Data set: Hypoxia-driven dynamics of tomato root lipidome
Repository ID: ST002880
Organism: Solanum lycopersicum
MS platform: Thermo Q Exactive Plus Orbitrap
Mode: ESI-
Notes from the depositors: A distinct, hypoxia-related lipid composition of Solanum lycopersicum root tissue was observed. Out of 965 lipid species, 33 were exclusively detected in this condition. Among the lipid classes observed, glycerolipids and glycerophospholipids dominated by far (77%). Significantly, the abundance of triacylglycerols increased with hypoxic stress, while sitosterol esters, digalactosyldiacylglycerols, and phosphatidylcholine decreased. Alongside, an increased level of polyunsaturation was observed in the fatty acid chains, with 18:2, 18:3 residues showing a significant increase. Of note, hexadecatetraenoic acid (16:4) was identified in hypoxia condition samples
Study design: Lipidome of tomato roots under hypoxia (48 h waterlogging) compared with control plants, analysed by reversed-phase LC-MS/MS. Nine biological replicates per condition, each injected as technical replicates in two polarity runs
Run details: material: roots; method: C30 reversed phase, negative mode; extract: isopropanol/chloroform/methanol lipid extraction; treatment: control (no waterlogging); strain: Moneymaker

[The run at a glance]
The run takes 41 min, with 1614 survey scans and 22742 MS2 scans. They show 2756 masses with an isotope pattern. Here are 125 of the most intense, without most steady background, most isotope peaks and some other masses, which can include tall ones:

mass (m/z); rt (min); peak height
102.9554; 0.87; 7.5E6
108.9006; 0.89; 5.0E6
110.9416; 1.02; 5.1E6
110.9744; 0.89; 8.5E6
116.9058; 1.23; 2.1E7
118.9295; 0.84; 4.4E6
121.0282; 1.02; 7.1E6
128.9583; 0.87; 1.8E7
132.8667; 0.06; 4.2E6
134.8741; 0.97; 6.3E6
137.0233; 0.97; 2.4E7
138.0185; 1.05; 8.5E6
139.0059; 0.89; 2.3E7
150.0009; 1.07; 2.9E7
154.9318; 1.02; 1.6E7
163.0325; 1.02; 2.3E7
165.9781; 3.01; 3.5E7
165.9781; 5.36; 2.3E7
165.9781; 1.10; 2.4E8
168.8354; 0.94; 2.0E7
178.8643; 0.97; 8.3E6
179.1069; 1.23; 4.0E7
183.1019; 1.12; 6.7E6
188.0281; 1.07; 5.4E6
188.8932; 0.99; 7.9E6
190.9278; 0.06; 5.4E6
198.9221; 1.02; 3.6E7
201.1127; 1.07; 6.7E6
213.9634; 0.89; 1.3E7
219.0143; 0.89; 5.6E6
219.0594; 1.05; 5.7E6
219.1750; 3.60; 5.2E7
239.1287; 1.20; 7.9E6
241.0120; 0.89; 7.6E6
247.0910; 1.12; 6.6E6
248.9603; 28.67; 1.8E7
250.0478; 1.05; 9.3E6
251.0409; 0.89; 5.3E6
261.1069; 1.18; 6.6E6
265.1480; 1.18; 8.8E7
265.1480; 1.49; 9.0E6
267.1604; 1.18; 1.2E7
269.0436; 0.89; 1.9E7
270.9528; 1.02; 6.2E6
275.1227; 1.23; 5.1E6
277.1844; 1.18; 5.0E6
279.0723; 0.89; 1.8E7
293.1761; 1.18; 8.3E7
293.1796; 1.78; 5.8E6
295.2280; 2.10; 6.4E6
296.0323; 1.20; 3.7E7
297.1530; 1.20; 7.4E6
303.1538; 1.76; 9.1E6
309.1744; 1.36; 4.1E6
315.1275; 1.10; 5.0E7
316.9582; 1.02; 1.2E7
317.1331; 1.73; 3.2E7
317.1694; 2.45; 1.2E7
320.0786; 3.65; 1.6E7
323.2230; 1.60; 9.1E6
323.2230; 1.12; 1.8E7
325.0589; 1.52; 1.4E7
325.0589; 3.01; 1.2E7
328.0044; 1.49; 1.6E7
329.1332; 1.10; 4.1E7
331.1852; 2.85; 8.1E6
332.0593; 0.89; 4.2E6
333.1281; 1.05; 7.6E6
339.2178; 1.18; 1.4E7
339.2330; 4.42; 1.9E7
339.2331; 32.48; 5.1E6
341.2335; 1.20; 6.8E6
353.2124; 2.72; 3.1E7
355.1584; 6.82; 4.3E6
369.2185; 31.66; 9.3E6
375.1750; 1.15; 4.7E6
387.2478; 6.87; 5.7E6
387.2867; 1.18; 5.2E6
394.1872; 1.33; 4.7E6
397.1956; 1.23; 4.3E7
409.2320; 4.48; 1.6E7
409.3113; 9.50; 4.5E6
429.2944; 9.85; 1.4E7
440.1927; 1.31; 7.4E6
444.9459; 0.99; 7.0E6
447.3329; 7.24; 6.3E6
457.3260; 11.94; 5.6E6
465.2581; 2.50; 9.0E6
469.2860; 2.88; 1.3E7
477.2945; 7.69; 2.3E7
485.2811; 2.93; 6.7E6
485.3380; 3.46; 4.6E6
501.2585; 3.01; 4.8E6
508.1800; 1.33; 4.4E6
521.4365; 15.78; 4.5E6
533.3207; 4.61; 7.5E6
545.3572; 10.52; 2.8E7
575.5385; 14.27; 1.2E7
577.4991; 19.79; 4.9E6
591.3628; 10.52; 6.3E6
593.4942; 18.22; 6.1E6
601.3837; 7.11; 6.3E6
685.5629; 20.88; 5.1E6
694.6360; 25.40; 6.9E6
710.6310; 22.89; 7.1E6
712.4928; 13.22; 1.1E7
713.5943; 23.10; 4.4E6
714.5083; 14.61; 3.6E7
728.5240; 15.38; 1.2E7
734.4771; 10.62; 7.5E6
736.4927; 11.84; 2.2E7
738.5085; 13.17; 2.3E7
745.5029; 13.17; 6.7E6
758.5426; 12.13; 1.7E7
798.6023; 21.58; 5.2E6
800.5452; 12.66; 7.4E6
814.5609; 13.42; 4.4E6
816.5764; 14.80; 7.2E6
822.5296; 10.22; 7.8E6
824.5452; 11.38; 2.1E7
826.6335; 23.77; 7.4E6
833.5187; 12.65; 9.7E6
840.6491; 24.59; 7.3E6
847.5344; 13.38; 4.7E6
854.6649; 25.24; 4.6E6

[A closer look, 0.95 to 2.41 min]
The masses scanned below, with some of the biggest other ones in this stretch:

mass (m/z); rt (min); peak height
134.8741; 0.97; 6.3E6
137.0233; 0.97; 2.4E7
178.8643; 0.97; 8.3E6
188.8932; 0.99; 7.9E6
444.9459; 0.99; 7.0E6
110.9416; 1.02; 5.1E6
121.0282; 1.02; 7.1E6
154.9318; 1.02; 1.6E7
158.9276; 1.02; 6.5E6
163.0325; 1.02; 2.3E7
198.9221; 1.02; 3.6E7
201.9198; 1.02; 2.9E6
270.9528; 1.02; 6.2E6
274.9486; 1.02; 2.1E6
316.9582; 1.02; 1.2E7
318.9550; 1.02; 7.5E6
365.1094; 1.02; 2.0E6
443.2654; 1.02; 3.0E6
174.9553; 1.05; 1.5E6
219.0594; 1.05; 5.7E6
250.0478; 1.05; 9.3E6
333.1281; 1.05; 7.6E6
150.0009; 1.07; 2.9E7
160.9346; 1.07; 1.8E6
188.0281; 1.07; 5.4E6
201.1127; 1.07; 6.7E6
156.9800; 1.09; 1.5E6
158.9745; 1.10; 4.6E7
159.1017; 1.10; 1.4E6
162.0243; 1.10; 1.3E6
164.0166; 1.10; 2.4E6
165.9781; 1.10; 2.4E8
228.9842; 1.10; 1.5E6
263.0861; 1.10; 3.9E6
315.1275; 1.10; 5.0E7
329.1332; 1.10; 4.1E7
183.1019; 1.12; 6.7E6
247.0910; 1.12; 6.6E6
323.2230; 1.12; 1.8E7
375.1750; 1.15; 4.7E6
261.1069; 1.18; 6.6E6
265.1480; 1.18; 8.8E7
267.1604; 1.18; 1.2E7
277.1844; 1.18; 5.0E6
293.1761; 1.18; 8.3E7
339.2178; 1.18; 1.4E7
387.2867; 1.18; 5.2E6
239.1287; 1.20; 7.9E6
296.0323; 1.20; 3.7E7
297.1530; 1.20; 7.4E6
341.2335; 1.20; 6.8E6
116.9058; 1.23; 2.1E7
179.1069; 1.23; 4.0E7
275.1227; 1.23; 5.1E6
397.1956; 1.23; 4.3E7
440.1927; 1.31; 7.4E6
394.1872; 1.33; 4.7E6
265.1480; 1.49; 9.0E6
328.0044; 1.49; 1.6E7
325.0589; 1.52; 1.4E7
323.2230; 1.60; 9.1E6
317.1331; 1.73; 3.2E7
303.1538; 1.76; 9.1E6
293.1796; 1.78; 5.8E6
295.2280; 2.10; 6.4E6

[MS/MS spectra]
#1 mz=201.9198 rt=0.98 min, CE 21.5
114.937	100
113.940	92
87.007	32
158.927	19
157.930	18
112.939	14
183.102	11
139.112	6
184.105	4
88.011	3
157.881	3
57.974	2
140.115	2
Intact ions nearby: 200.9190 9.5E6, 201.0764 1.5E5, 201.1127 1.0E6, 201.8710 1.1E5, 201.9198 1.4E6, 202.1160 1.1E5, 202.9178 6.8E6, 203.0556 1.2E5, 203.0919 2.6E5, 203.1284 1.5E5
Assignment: Likely inorganic or metal-containing ion. Estimated probability 0.80.

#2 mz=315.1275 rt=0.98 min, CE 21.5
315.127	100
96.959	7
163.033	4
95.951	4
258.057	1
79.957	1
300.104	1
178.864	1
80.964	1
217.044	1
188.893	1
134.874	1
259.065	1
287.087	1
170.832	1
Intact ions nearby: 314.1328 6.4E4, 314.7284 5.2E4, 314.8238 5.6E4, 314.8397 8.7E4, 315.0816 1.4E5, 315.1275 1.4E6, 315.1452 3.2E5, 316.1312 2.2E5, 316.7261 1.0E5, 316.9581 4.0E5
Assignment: Best ion formula, uncertain: C15H23O5S-. This scan alone may not settle the call.

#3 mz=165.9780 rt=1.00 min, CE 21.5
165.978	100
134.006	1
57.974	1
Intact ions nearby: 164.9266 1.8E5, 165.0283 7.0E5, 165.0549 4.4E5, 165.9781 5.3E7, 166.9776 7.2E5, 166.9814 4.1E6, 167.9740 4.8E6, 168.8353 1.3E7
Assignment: Likely inorganic or metal-containing ion. This scan alone may not settle the call. Estimated probability 0.78.

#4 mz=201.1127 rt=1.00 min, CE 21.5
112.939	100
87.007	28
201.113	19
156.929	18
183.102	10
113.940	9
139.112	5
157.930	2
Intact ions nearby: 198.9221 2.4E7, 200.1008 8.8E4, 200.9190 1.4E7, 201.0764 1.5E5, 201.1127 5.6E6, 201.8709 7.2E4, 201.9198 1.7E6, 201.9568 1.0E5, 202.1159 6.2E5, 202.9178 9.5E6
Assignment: Likely formula C10H18O4 ([M-H]-, ion C10H17O4-). Some main peaks are unassigned, so the spectrum may be mixed. The spectrum may be mixed.

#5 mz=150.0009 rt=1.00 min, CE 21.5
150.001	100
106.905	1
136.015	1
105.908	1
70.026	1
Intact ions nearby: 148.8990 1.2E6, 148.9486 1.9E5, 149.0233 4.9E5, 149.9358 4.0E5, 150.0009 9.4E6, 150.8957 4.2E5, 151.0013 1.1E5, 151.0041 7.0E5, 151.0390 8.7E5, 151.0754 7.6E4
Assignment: Likely inorganic or metal-containing ion. Estimated probability 0.80.

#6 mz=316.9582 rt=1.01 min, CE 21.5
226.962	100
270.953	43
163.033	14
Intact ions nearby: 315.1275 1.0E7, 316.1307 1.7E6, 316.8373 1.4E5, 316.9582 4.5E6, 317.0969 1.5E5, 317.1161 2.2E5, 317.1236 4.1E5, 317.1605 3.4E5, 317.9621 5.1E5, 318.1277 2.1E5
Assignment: Likely inorganic or metal-containing ion. Estimated probability 0.80.

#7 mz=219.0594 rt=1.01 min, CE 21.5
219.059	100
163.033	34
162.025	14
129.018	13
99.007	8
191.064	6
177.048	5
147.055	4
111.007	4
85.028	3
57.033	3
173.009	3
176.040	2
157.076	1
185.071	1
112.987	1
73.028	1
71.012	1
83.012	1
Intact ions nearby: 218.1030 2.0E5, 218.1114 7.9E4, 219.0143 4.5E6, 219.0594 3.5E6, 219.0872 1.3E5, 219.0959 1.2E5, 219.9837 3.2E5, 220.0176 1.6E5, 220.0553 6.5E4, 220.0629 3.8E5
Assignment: Formula: undetermined. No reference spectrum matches. The spectrum may be mixed.

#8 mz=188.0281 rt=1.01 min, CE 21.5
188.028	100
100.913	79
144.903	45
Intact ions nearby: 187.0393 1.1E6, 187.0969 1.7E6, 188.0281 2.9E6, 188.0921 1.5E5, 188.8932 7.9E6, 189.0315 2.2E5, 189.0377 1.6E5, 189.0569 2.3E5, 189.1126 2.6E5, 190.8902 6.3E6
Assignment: Likely inorganic or metal-containing ion. Estimated probability 0.80.

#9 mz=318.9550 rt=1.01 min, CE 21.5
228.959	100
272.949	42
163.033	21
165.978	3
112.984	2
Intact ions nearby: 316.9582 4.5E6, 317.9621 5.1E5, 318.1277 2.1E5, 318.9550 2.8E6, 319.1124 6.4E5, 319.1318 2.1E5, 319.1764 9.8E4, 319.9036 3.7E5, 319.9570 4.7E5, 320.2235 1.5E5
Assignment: Likely inorganic or metal-containing ion. Estimated probability 0.80.

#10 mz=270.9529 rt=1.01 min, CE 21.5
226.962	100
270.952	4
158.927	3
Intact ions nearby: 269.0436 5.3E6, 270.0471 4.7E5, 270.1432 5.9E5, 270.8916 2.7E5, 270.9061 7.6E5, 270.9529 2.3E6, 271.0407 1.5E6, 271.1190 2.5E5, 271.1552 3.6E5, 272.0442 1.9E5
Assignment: Likely inorganic or metal-containing ion. Estimated probability 0.80. The spectrum may be mixed.

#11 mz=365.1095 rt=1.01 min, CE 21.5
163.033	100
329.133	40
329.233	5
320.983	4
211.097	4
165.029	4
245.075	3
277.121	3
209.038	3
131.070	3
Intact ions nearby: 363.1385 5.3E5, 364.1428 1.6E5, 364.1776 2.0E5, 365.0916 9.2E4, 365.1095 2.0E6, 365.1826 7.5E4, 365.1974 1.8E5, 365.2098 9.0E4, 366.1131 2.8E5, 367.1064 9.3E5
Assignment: Best ion formula, uncertain: C18H22ClN2O2S-. Estimated probability 0.51.
Peaks:
329.133 = C18H21N2O2S- (loss of HCl)

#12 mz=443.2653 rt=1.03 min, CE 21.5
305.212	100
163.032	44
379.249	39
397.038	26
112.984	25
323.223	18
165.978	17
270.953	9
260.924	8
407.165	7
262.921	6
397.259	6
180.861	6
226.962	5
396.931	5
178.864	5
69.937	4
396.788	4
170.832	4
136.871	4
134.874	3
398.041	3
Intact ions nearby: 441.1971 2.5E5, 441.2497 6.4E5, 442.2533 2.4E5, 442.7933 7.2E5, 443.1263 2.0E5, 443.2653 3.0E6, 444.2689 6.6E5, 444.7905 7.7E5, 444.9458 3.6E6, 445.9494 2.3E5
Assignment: Ion formula C23H39O8-; adduct and structure open. Estimated probability 0.99.
Peaks:
397.259 = C22H37O6- (loss of CH2O2)
379.249 = C22H35O5- (loss of CH2O2 + H2O)
323.223 = C19H31O4- (loss of C4H8O4)
305.212 = C19H29O3- (loss of C4H10O5)

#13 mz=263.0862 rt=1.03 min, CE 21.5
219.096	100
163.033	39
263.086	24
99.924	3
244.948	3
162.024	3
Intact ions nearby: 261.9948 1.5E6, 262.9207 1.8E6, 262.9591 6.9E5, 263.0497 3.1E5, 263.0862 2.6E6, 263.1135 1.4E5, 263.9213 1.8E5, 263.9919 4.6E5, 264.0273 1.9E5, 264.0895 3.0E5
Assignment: Likely formula C13H16N2O2S ([M-H]-, ion C13H15N2O2S-). Estimated probability 0.87. The spectrum may be mixed.
Structure candidates for C13H16N2O2S [M-H]-, most likely first:
39% Cc1cc(C)c(C#N)c(SC(C(=O)O)C(C)C)n1
9% 2-[(6-methyl-1H-benzimidazol-2-yl)sulfanyl]pentanoic acid, CCCC(Sc1nc2ccc(C)cc2[nH]1)C(=O)O
9% Cc1ccc2nc(SC(C(=O)O)C(C)C)[nH]c2c1
3% Cc1cc(SC(C(=O)O)C(C)C)c(C#N)c(C)n1
40% none of these
Peaks:
263.086 = C13H15N2O2S- (precursor)
219.096 = C12H15N2S- (loss of CO2)

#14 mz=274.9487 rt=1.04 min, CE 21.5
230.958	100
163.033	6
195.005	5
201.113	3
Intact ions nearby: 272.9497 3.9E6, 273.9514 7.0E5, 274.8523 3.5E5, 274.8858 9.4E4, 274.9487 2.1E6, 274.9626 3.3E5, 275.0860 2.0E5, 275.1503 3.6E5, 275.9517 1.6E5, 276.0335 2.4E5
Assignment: Precursor loses CO2 to 230.958. Ranked ion formulas (unconfirmed): C10H9BrClO2-, score 0.18. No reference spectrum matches.

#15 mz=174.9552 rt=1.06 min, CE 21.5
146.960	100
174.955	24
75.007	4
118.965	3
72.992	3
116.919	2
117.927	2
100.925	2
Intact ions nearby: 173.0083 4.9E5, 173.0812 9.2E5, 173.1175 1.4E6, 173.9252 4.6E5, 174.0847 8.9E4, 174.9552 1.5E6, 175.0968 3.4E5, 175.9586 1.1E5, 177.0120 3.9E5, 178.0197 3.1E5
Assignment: Likely inorganic or metal-containing ion. Estimated probability 0.80.

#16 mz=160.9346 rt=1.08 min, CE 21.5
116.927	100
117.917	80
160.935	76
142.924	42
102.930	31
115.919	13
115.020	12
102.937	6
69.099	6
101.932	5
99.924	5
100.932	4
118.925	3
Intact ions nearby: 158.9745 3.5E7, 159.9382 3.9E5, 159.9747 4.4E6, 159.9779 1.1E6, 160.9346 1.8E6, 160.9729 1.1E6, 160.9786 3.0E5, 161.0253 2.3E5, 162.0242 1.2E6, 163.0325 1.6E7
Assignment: Likely inorganic or metal-containing ion. Estimated probability 0.80.

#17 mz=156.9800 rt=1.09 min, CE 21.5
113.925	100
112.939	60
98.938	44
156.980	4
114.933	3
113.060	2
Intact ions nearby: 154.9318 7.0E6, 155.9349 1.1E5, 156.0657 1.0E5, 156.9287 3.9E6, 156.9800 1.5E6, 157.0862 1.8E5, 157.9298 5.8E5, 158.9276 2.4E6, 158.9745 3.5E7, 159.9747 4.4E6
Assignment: Likely inorganic or metal-containing ion. Estimated probability 0.80. The spectrum may be mixed.

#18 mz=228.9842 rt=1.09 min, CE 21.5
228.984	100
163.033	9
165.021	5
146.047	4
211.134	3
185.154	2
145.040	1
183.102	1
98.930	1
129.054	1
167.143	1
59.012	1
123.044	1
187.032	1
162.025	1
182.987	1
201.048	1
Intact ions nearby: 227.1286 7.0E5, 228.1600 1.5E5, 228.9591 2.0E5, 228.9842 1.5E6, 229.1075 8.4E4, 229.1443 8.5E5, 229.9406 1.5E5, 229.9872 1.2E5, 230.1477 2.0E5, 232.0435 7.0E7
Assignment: Likely inorganic or metal-containing ion. This scan alone may not settle the call. Estimated probability 0.78.

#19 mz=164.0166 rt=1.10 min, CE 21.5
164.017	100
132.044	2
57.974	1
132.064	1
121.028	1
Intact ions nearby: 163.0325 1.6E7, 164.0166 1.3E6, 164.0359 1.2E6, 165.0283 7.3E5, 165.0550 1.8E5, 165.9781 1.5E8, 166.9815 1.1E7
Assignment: Likely inorganic or metal-containing ion. This scan alone may not settle the call. Estimated probability 0.78. The spectrum may be mixed.

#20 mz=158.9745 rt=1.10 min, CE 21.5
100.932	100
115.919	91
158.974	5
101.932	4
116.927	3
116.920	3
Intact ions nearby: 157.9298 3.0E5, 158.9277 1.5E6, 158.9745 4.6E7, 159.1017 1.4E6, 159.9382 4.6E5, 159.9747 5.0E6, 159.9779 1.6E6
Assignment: Likely inorganic or metal-containing ion. Estimated probability 0.80.

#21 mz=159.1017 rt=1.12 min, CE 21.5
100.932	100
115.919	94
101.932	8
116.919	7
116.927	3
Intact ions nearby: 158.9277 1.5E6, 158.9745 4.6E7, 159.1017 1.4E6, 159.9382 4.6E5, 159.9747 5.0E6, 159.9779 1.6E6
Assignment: Likely inorganic or metal-containing ion. Estimated probability 0.80. The spectrum may be mixed.

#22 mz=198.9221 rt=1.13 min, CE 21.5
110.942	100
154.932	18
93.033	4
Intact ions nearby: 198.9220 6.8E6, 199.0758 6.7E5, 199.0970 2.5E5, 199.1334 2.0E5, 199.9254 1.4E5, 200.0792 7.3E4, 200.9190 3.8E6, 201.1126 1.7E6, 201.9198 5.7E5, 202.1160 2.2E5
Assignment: Likely inorganic or metal-containing ion. Estimated probability 0.80.

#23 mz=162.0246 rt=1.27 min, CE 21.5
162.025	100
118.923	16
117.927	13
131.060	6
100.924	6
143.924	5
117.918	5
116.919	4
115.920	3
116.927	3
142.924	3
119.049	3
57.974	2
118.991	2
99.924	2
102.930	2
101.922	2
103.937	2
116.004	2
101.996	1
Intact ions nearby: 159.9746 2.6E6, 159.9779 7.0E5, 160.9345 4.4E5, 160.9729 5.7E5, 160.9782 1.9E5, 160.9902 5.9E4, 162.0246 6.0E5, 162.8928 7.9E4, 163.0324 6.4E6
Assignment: Likely inorganic or metal-containing ion. Estimated probability 0.80.

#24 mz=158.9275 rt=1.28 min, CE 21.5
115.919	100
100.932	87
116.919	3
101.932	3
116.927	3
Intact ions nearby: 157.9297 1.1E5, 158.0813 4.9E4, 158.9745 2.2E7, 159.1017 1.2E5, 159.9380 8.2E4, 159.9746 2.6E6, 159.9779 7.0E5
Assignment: Likely inorganic or metal-containing ion. Estimated probability 0.80. The spectrum may be mixed.

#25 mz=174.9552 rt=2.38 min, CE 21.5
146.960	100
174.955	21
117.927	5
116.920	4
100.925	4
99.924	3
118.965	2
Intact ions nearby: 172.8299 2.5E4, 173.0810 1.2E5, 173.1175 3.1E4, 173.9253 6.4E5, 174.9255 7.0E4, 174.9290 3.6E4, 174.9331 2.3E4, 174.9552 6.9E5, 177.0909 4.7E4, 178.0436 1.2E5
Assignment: Likely inorganic or metal-containing ion. Estimated probability 0.80.

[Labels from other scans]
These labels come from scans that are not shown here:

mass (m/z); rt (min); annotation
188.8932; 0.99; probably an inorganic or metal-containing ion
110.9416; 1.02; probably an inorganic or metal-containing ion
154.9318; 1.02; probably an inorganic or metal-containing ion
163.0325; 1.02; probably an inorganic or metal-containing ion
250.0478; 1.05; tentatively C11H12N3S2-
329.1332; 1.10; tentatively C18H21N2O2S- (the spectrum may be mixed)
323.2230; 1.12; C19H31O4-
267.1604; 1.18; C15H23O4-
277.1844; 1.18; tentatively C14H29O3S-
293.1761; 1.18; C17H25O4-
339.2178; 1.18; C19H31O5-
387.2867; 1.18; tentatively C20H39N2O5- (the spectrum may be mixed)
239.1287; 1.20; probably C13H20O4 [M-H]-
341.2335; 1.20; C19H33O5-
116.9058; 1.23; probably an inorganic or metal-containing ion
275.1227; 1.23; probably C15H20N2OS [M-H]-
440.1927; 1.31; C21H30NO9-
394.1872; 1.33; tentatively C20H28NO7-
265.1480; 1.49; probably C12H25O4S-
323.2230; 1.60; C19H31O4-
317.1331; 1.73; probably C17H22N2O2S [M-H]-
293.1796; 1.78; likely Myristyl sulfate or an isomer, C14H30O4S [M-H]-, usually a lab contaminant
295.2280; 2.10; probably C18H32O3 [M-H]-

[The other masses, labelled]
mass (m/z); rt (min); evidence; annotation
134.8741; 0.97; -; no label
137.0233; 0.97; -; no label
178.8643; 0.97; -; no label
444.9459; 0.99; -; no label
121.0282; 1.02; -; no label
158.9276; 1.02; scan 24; probably an inorganic or metal-containing ion
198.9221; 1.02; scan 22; probably an inorganic or metal-containing ion
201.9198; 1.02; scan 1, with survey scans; probably an isotope peak of 198.9221
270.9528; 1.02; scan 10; probably an inorganic or metal-containing ion
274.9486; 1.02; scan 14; no label
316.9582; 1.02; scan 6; probably an inorganic or metal-containing ion
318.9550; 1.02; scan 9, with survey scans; probably an isotope peak of 316.9582
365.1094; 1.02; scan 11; tentatively C18H22ClN2O2S-
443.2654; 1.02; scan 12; C23H39O8-
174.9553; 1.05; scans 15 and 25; probably an inorganic or metal-containing ion
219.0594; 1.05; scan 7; no label
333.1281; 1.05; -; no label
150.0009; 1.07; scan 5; probably an inorganic or metal-containing ion
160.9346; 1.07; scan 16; probably an inorganic or metal-containing ion
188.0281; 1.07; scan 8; probably an inorganic or metal-containing ion
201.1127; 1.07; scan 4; probably C10H18O4 [M-H]- (the spectrum may be mixed)
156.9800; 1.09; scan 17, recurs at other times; probably an inorganic or metal-containing ion (perhaps background, or a peak's tail)
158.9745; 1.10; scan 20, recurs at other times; probably an inorganic or metal-containing ion (perhaps background, or a peak's tail)
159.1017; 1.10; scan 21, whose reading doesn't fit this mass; no label
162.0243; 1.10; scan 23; probably an inorganic or metal-containing ion
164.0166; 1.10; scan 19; probably an inorganic or metal-containing ion
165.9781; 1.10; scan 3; probably an inorganic or metal-containing ion
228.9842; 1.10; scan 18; probably an inorganic or metal-containing ion
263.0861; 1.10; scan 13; probably C13H16N2O2S [M-H]- (the spectrum may be mixed)
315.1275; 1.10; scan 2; tentatively C15H23O5S-
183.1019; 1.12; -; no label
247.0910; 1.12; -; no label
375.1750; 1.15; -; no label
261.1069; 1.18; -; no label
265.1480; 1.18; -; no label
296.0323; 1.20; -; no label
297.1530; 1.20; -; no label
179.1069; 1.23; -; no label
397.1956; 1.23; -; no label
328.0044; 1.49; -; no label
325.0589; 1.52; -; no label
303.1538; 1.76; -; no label